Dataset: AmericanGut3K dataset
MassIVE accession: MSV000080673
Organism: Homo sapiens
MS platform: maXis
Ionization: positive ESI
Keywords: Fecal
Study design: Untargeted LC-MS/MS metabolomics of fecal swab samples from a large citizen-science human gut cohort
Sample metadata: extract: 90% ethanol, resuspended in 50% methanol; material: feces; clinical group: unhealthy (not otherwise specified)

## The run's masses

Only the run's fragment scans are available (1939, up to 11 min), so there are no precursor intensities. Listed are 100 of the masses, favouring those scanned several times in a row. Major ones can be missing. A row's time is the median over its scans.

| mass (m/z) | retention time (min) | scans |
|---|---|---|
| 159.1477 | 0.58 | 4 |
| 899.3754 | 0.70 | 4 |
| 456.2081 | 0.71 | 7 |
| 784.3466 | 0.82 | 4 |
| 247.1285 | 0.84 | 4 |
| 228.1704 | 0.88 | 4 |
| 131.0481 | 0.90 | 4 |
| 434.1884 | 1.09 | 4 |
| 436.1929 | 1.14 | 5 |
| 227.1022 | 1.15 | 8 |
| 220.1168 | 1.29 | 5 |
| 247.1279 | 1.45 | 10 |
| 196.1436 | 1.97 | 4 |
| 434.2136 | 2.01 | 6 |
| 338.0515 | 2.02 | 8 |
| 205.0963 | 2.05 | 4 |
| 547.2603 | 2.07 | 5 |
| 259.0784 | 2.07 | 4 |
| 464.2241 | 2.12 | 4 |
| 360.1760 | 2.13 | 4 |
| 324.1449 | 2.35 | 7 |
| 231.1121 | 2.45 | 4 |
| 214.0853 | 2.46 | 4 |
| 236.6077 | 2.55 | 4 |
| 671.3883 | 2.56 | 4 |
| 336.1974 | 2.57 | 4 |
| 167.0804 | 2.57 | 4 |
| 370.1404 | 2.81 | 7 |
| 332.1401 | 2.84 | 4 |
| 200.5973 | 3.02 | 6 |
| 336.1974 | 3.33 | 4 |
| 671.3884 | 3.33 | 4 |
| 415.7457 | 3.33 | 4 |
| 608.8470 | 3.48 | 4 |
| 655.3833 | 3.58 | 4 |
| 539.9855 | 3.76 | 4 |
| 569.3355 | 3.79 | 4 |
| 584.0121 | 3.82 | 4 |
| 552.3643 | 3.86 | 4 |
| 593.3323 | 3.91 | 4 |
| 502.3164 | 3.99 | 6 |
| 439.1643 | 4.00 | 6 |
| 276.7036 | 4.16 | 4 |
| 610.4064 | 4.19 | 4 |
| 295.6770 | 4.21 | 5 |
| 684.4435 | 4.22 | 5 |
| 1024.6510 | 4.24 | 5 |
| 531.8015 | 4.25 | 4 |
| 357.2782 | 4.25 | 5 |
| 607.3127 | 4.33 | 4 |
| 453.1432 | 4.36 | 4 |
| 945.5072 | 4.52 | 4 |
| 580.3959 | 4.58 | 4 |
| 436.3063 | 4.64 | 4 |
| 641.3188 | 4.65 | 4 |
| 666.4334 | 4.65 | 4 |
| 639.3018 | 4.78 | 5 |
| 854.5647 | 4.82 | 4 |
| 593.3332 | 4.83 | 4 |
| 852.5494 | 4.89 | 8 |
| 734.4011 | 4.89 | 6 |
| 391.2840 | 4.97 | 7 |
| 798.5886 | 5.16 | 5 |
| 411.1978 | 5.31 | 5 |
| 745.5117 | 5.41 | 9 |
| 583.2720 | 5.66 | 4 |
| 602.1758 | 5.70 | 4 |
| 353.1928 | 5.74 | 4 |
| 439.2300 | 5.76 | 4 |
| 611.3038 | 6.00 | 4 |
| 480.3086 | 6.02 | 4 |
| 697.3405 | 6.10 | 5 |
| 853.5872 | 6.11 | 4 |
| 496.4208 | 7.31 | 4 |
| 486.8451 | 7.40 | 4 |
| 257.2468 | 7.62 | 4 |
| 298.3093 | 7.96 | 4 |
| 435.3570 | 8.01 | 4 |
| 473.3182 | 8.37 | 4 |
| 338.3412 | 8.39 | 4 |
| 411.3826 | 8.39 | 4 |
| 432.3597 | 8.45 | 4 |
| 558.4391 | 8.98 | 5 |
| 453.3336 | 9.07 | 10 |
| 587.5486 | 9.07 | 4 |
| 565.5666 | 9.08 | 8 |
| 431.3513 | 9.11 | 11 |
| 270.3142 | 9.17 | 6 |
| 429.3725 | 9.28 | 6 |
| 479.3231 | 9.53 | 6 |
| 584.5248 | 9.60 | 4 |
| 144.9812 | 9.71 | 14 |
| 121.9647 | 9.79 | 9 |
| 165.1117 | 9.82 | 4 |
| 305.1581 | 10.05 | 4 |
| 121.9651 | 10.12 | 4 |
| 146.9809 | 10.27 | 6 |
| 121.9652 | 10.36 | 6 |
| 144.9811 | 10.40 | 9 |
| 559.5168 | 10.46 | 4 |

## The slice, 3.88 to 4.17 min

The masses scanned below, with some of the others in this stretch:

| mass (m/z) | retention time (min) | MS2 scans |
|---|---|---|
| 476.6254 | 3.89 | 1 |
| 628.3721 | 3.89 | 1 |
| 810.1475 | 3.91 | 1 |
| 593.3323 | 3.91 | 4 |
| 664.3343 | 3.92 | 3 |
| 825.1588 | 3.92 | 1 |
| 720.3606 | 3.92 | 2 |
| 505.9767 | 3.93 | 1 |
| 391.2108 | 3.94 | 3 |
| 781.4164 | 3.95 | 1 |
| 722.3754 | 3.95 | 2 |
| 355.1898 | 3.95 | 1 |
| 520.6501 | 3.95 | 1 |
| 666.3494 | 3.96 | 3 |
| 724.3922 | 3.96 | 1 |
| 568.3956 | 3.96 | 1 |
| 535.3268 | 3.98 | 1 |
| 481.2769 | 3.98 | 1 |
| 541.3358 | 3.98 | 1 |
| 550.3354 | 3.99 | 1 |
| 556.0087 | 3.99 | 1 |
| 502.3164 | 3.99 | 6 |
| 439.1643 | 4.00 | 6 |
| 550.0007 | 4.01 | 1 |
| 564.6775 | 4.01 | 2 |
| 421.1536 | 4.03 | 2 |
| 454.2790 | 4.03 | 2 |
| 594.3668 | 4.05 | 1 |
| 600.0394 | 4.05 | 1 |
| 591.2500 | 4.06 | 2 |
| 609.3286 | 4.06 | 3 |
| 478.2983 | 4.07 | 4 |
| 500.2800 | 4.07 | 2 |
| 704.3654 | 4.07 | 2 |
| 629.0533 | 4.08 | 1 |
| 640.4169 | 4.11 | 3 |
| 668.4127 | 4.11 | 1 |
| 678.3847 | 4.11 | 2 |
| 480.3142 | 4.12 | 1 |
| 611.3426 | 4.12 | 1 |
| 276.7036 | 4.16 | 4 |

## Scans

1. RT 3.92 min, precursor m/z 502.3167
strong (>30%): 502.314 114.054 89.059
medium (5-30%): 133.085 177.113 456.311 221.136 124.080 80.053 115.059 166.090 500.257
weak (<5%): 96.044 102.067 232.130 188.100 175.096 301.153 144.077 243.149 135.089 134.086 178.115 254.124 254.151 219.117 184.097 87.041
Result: Best ion formula, uncertain: C29H44NO6+. This scan alone may not settle the call.
Peaks: 96.044 C5H6NO+; 114.054 C5H8NO2+; 175.096 C8H15O4+; 184.097 C9H14NO3+; 219.117 C17H15+; 456.311 C28H42NO4+ (CH2O2 lost); 502.314 precursor

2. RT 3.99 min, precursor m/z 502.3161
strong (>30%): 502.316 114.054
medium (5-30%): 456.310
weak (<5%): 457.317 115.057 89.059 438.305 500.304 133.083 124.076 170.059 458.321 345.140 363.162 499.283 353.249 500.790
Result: Best ion formula, uncertain: C29H44NO6+.
Peaks: 114.054 C5H8NO2+; 456.310 C28H42NO4+ (CH2O2 lost); 502.316 precursor

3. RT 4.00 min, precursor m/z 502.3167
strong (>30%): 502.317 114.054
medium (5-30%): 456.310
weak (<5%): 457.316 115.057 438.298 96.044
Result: Best ion formula, uncertain: C29H44NO6+.
Peaks: 114.054 C5H8NO2+; 456.310 C28H42NO4+ (CH2O2 lost); 502.317 precursor

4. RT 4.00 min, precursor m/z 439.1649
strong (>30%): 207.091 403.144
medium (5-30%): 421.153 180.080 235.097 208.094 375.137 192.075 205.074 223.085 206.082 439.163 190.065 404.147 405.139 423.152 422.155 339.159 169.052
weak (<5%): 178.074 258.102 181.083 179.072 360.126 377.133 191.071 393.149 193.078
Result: C22H24ClN6O2+; most likely C22H23ClN6O2 as [M+H]+. No structure assigned.
Peaks: 169.052 C8H10ClN2+; 178.074 C6H13ClN3O+; 180.080 C13H10N+; 190.065 C14H8N+; 192.075 C9H10N3O2+; 403.144 C22H20ClN6+ (2 H2O lost); 421.153 C22H22ClN6O+ (H2O lost); 439.163 precursor
Chance of each structure for C22H23ClN6O2 [M+H]+: CC(O)CCc1nc(Cl)c(CO)n1Cc1ccc(-c2ccccc2-c2nn[nH]n2)cc1, p=0.19; CCCC(O)c1nc(Cl)c(CO)n1Cc1ccc(-c2ccccc2-c2nn[nH]n2)cc1, p=0.15; none of these, p=0.66

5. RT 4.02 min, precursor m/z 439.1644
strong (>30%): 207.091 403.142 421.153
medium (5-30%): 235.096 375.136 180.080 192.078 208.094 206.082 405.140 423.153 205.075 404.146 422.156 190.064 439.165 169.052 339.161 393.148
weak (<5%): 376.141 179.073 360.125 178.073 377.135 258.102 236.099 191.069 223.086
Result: C22H24ClN6O2+; most likely C22H23ClN6O2 as [M+H]+. No structure assigned. Class: Azoles.
Peaks: 169.052 C8H10ClN2+; 178.073 C6H13ClN3O+; 180.080 C13H10N+; 190.064 C14H8N+; 192.078 C8H15ClNO2+; 403.142 C22H20ClN6+ (2 H2O lost); 421.153 C22H22ClN6O+ (H2O lost); 439.165 precursor
Chance of each structure for C22H23ClN6O2 [M+H]+: CC(O)CCc1nc(Cl)c(CO)n1Cc1ccc(-c2ccccc2-c2nn[nH]n2)cc1, p=0.19; CCCC(O)c1nc(Cl)c(CO)n1Cc1ccc(-c2ccccc2-c2nn[nH]n2)cc1, p=0.15; none of these, p=0.66

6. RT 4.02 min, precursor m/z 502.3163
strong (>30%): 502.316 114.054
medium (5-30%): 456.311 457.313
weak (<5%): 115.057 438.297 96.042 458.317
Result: Best ion formula, uncertain: C29H44NO6+.
Peaks: 114.054 C5H8NO2+; 456.311 C28H42NO4+ (CH2O2 lost); 502.316 precursor

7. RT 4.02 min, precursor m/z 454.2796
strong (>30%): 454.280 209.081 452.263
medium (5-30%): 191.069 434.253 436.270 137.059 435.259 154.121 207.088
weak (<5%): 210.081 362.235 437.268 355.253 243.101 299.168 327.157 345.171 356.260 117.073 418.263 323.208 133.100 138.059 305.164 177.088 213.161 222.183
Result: Mass differences fit H2O to 436.270. Formula: undetermined. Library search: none.

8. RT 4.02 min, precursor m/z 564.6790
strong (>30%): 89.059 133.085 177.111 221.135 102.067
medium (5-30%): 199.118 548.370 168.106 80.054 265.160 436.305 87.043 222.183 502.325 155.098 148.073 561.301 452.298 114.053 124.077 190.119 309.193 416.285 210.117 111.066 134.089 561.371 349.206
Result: By mass alone: 89.059 C4H9O2+, 87.043 C4H7O2+. Formula: undetermined. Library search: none.

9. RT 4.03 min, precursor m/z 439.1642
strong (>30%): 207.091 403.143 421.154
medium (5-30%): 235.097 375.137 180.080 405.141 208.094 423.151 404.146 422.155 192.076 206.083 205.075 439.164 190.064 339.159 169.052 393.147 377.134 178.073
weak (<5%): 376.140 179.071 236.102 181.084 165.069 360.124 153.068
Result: C22H24ClN6O2+; most likely C22H23ClN6O2 as [M+H]+. No structure assigned.
Peaks: 169.052 C8H10ClN2+; 180.080 C13H10N+; 190.064 C14H8N+; 403.143 C22H20ClN6+ (2 H2O lost); 421.154 C22H22ClN6O+ (H2O lost); 439.164 precursor
Chance of each structure for C22H23ClN6O2 [M+H]+: CC(O)CCc1nc(Cl)c(CO)n1Cc1ccc(-c2ccccc2-c2nn[nH]n2)cc1, p=0.19; CCCC(O)c1nc(Cl)c(CO)n1Cc1ccc(-c2ccccc2-c2nn[nH]n2)cc1, p=0.15; none of these, p=0.66

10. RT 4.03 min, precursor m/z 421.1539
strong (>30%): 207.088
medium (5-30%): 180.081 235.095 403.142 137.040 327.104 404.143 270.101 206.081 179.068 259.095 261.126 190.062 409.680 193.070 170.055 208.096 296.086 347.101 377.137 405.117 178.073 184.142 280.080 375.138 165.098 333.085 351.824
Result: Tentatively Losartan Carboxaldehyde, CCCCc1nc(Cl)c(C=O)n1Cc1ccc(-c2ccccc2-c2nn[nH]n2)cc1 (C22H21ClN6O, [M+H]+). Class: Azoles.
Peaks: 179.068 C5H12ClN4O+; 180.081 C13H10N+; 206.081 C6H13ClN5O+; 235.095 C14H11N4+ (C8H11ClN2O lost); 259.095 C16H11N4+ (C6H11ClN2O lost); 347.101 C20H16ClN4+ (C2H6N2O lost); 403.142 C22H20ClN6+ (H2O lost); 405.117 C21H18ClN6O+ (CH4 lost)
Chance of each structure for C22H21ClN6O [M+H]+: Losartan Carboxaldehyde, CCCCc1nc(Cl)c(C=O)n1Cc1ccc(-c2ccccc2-c2nn[nH]n2)cc1, p=0.56; none of these, p=0.44

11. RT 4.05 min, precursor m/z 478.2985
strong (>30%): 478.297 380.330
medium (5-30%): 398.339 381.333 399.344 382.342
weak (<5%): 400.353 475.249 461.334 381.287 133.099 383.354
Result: Best ion formula, uncertain: C27H44NO4S+. Class: Steroids and steroid derivatives.
Peaks: 380.330 C27H42N+ (H2O4S lost); 382.342 C27H44N+ (O4S lost); 398.339 C27H44NO+ (SO3 lost); 478.297 precursor

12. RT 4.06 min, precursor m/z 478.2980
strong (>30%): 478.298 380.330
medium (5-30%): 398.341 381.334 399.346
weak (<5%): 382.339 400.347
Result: Best ion formula, uncertain: C27H44NO4S+. Class: Steroids and steroid derivatives.
Peaks: 380.330 C27H42N+ (H2O4S lost); 398.341 C27H44NO+ (SO3 lost); 478.298 precursor

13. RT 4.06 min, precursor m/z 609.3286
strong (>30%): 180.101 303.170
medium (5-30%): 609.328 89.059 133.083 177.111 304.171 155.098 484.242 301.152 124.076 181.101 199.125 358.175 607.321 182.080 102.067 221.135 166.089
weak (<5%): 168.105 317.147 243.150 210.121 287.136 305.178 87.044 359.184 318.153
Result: C33H45N4O7+; most likely C33H44N4O7 as [M+H]+. No structure assigned.
Peaks: 124.076 C7H10NO+; 180.101 C10H14NO2+; 181.101 C14H13+; 182.080 C9H12NO3+; 210.121 C10H16N3O2+; 243.150 C15H19N2O+; 287.136 C16H19N2O3+; 301.152 C17H21N2O3+; 317.147 C17H21N2O4+

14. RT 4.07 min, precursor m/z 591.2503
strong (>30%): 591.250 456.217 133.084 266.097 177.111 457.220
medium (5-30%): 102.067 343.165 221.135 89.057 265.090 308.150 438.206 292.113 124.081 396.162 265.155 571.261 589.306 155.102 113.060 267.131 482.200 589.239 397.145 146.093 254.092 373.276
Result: Best ion formula, uncertain: C33H36FN2O7+.
Peaks: 113.060 C6H9O2+; 267.131 C13H19N2O4+; 457.220 C26H33O7+ (C7H3FN2 lost); 591.250 precursor

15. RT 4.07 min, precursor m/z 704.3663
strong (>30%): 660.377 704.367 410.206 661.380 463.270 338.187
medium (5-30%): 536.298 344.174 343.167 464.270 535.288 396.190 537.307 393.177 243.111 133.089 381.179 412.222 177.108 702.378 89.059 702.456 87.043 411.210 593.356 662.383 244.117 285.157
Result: Mass differences fit CO2 to 660.377. By mass alone: 89.059 C4H9O2+, 87.043 C4H7O2+. Formula: undetermined. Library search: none.

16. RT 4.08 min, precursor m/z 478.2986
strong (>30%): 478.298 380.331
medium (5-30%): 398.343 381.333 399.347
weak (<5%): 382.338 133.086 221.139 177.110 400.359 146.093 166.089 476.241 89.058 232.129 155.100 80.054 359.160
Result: Best ion formula, uncertain: C27H44NO4S+.
Peaks: 380.331 C27H42N+ (H2O4S lost); 398.343 C27H44NO+ (SO3 lost); 478.298 precursor

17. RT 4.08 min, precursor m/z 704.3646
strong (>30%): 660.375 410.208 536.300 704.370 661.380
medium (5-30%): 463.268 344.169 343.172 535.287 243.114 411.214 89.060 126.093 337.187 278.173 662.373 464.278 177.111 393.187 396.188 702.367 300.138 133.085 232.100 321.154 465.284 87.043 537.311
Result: Mass differences fit CO2 to 660.375. By mass alone: 89.060 C4H9O2+, 87.043 C4H7O2+. Formula candidates: C37H54NO12+ 0.16. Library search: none.

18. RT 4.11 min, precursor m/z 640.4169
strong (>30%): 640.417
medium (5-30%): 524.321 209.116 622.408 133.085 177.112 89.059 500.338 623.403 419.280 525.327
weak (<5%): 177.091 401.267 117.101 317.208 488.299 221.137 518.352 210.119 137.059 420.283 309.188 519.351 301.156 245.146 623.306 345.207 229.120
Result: Mass differences fit H2O to 622.408. By mass alone: 117.101 C5H13N2O+, 89.059 C4H9O2+. Formula candidates: C33H58N3O9+ 0.21. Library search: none.

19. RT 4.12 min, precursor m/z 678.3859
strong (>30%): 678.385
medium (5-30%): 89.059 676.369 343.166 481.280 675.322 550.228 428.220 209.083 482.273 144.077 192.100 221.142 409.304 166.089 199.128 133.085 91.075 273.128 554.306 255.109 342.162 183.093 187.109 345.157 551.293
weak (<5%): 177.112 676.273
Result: By mass alone: 91.075 C4H11O2+, 89.059 C4H9O2+. Formula: undetermined. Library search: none.

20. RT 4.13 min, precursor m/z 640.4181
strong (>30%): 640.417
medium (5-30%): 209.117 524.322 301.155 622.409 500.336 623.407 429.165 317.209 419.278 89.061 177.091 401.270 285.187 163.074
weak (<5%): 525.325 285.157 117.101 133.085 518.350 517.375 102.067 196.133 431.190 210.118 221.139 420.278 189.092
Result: Mass differences fit H2O to 622.409. By mass alone: 117.101 C5H13N2O+. Formula: undetermined. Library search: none.

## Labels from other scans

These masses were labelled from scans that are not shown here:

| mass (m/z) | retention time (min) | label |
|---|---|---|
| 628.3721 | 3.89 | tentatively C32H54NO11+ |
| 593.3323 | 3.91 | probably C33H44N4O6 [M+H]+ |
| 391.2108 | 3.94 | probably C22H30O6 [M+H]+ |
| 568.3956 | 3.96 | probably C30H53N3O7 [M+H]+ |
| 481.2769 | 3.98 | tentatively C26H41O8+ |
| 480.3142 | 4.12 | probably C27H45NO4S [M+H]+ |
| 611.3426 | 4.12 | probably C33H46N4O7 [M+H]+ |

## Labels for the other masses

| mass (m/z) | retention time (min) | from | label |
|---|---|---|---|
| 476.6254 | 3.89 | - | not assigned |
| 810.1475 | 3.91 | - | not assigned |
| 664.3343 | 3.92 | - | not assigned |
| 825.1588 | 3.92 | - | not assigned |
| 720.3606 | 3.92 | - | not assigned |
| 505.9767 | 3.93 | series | likely an ethoxylated polymer, in a series 44.026 Da apart in neutral mass |
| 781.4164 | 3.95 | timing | probably [2M+H]+ of the molecule that gives 391.2108 (C22H30O6) |
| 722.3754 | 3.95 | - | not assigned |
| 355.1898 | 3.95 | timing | probably [M+H-2H2O]+ of the molecule that gives 391.2108 (C22H30O6) |
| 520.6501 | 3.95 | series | likely an ethoxylated polymer, in a series 44.026 Da apart in neutral mass |
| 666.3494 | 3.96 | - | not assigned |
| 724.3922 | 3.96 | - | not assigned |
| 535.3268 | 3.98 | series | likely an ethoxylated polymer, in a series 44.026 Da apart in neutral mass |
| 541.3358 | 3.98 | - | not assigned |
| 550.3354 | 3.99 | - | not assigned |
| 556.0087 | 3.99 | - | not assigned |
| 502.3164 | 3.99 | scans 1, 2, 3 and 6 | tentatively C29H44NO6+ |
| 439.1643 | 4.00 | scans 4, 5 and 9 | probably C22H23ClN6O2 [M+H]+ |
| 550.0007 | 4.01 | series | likely an ethoxylated polymer, in a series 44.026 Da apart in neutral mass |
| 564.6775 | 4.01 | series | likely an ethoxylated polymer, in a series 44.026 Da apart in neutral mass |
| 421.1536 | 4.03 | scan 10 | tentatively Losartan Carboxaldehyde, C22H21ClN6O [M+H]+ |
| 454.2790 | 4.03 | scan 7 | not assigned |
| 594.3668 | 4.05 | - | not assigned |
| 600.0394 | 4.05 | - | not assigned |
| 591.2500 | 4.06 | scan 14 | tentatively C33H36FN2O7+ |
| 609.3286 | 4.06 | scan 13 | probably C33H44N4O7 [M+H]+ |
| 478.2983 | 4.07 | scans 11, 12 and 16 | tentatively C27H44NO4S+ |
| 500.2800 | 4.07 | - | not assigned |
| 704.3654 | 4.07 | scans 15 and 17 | not assigned |
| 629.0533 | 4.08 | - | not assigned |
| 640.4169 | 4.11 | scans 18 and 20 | not assigned |
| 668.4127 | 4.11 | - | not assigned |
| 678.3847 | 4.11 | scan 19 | not assigned |
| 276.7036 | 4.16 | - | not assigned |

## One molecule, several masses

- At 3.94 min, 3 masses probably come from one molecule, C22H30O6: 391.2108 [M+H]+, 355.1898 [M+H-2H2O]+ and 781.4164 [2M+H]+.